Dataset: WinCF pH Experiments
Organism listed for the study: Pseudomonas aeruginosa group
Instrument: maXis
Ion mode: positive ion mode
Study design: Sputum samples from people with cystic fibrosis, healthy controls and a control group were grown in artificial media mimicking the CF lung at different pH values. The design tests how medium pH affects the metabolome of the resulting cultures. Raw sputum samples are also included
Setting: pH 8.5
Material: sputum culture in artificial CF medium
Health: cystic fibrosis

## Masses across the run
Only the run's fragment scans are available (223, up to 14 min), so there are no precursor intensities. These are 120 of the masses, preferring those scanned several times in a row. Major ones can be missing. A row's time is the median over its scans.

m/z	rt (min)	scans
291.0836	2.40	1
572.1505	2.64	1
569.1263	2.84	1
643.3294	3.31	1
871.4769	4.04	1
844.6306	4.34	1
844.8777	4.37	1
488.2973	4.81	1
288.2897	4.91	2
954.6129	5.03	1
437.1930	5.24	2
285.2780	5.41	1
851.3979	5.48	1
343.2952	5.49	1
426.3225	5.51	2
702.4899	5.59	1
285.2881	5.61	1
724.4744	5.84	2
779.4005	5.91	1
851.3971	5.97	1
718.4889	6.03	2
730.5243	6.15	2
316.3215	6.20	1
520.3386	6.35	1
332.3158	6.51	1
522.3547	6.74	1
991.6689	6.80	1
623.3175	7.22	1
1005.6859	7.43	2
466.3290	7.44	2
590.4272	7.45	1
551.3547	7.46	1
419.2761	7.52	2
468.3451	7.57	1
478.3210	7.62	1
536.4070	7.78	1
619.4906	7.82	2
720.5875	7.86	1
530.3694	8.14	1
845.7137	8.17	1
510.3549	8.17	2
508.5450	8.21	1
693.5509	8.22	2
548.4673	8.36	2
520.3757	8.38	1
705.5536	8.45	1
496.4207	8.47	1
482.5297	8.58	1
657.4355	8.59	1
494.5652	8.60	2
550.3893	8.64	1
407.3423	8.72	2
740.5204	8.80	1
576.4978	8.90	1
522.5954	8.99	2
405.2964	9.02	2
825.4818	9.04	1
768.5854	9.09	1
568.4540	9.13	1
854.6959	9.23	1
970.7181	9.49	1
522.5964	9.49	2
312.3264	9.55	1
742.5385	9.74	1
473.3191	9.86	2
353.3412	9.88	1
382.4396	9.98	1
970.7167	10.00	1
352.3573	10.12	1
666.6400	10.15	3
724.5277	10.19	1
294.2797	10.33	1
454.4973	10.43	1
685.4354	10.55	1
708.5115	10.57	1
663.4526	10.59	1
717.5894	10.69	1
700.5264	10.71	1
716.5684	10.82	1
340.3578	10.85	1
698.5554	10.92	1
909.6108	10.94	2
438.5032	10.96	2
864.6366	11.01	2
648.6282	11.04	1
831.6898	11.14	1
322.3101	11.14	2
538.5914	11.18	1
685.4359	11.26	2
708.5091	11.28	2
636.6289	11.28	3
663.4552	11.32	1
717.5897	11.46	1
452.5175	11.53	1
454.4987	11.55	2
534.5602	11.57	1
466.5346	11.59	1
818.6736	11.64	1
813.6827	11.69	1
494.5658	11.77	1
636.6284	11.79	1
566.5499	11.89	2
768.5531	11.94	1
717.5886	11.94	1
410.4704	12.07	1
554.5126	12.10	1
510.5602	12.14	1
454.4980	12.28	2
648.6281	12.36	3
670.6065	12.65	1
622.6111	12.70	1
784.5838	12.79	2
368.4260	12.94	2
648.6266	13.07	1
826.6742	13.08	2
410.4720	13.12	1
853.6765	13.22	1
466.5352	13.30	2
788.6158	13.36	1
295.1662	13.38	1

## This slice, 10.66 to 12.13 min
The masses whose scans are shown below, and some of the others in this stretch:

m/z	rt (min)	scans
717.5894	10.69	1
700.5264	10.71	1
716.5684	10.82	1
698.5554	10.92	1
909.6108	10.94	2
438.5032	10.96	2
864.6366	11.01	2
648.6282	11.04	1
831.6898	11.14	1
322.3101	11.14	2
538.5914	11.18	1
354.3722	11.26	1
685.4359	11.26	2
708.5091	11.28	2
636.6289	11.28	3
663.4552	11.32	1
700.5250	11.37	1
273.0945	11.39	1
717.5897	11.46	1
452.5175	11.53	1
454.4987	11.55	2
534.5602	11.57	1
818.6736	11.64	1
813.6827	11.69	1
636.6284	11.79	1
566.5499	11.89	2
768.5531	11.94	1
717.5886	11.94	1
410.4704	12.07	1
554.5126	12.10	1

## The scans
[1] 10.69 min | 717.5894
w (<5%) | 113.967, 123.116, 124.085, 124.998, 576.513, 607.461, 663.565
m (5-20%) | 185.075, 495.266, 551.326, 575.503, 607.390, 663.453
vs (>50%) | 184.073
Lipid: SM 35:1;O2 (C40H81N2O6P, [M+H]+).
Peaks:
  576.513 C33H71NO4P+

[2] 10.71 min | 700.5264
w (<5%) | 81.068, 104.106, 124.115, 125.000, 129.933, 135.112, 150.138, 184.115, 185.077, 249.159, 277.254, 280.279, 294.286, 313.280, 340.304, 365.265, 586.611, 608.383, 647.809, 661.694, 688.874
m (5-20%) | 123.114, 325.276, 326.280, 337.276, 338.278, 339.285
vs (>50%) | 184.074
Ion formula probably C39H75NO7P+. Confidence 0.69. Likely class: Glycerophospholipids.
Peaks:
  104.106 C5H14NO+
  337.276 C24H35N+•

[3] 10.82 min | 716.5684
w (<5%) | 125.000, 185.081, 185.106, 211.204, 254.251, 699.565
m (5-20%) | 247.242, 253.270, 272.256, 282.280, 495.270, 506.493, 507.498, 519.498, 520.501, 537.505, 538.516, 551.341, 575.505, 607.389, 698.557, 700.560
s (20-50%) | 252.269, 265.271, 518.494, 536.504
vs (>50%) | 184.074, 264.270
Tentative: HexCer 34:1;O3 (C40H77NO9, [M+H]+). Class: hexosylceramide.
Peaks:
  252.269 C17H34N+
  264.270 C18H34N+
  272.256 C16H34NO2+
  282.280 C18H36NO+
  506.493 C33H64NO2+
  536.504 C34H66NO3+
  698.557 C40H76NO8+ (H2O lost)

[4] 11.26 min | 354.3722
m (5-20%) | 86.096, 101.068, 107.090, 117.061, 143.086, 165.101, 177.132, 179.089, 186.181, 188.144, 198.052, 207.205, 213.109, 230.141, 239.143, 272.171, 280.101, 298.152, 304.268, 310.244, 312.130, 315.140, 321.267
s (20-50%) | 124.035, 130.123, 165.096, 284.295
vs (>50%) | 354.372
Small ions: 143.086 C11H11+, 130.123 C7H16NO+, 86.096 C5H12N+. Often a marker: 86.096 (leucine or isoleucine immonium); isomers are possible. No formula scored well. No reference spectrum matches.

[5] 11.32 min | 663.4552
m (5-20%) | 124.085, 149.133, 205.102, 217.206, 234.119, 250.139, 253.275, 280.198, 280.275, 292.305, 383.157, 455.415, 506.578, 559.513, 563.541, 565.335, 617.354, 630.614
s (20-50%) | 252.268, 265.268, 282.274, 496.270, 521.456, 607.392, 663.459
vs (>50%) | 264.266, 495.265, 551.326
Ion formula C42H64O4P+; adduct and structure open. A better scan would help confirm this. Some main peaks are unassigned, so the spectrum may be mixed.

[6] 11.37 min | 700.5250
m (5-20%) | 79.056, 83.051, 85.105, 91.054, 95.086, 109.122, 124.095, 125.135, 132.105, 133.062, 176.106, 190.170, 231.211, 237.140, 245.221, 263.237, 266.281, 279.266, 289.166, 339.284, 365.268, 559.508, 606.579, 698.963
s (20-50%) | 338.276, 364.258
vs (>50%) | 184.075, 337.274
Ion formula C39H75NO7P+; adduct and structure open. Confidence 0.94. Likely class: Glycerophospholipids.
Peaks:
  91.054 C7H7+
  95.086 C7H11+
  176.106 C11H14NO+
  231.211 C17H27+
  263.237 C18H31O+
  337.274 C21H37O3+
  364.258 C22H36O4+•
  365.268 C22H37O4+
  559.508 C37H67O3+

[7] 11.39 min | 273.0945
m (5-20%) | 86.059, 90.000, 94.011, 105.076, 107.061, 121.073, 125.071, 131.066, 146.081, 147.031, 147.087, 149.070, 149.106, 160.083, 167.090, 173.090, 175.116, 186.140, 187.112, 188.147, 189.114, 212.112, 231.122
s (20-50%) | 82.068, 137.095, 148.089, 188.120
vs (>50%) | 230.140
Small ions: 149.106 C9H13N2+, 86.059 C4H8NO+. No formula scored well. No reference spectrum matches.

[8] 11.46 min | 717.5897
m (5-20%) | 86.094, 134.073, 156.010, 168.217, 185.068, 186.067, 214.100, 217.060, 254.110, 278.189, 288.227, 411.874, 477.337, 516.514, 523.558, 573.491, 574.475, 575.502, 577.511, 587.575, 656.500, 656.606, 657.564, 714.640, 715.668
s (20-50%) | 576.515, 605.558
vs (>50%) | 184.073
sphingomyelin; SM 35:1;O2; C40H81N2O6P; [M+H]+.
Peaks:
  185.068 C4H14N2O4P+
  516.514 C35H66NO+
  523.558 C34H71N2O+
  605.558 C38H73N2O3+
  657.564 C38H78N2O4P+ (C2H4O2 lost)

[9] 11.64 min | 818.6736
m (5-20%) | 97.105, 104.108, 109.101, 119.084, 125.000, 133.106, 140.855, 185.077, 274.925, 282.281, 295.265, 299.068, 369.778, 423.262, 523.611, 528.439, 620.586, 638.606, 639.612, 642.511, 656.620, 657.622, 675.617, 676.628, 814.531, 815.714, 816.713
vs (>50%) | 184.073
Mass differences fit C6H12O6 to 638.606. Small ions: 109.101 C8H13+, 104.108 C5H14NO+. No formula scored well. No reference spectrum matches.

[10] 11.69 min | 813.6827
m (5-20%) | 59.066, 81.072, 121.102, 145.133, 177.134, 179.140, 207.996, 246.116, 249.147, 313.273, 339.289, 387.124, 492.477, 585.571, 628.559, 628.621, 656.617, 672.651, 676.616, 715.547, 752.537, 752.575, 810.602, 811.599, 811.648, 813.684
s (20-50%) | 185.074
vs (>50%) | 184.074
Lipid: SM 42:2;O2 (C47H93N2O6P, [M+H]+).
Peaks:
  121.102 C9H13+
  145.133 C7H17N2O+
  179.140 C7H19N2O3+
  249.147 C15H21O3+
  313.273 C19H37O3+
  339.289 C21H39O3+
  492.477 C32H62NO2+
  813.684 precursor

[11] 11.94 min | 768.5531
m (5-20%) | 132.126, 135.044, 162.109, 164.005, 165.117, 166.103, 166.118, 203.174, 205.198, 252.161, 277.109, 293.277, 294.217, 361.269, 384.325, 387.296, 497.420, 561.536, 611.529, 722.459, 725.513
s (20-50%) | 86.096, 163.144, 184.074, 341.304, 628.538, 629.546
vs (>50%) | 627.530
Ion formula C43H79NO8P+; adduct and structure open. Confidence 0.97. Likely class: Glycerophospholipids.
Peaks:
  86.096 C5H12N+
  135.044 C8H7O2+
  294.217 C14H33NO3P+
  341.304 C21H41O3+
  384.325 C26H42NO+
  497.420 C30H57O5+
  627.530 C41H71O4+
  725.513 C41H74O8P+ (C2H5N lost)

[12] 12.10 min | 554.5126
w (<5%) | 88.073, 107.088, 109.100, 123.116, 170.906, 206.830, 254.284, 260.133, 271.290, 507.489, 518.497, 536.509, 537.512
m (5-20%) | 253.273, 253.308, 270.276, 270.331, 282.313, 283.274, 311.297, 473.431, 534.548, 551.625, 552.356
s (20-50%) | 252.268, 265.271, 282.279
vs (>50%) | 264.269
Likely the lipid Cer 34:1;O3 (C34H67NO4, [M+H]+). Confidence 0.74.
Peaks:
  109.100 C8H13+
  123.116 C9H15+
  252.268 C17H34N+
  254.284 C17H36N+
  264.269 C18H34N+
  282.279 C18H36NO+

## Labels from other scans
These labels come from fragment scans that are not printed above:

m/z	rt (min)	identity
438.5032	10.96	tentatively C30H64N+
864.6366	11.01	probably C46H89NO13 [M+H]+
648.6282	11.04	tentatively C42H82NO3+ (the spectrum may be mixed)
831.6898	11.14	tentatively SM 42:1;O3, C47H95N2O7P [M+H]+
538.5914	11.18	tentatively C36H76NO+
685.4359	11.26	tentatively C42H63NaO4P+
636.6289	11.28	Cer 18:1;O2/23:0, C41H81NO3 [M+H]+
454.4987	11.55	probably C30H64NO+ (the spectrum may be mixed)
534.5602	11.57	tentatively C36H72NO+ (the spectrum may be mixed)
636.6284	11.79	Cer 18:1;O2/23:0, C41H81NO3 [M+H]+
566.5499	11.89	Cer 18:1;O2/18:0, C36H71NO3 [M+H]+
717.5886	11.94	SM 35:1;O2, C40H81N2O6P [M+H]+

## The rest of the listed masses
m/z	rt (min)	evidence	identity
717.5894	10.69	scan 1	SM 35:1;O2, C40H81N2O6P [M+H]+
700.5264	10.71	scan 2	tentatively C39H75NO7P+
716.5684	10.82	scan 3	tentatively HexCer 34:1;O3 or an isomer, C40H77NO9 [M+H]+
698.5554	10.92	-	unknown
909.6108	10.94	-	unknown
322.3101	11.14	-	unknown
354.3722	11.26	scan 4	unknown
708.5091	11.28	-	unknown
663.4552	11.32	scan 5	probably C42H64O4P+ (the spectrum may be mixed)
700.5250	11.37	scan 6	C39H75NO7P+
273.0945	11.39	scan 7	unknown
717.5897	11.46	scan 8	SM 35:1;O2, C40H81N2O6P [M+H]+
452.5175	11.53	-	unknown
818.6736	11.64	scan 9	unknown
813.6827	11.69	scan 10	SM 42:2;O2, C47H93N2O6P [M+H]+
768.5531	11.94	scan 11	C43H79NO8P+
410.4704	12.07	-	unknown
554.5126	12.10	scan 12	likely Cer 34:1;O3, C34H67NO4 [M+H]+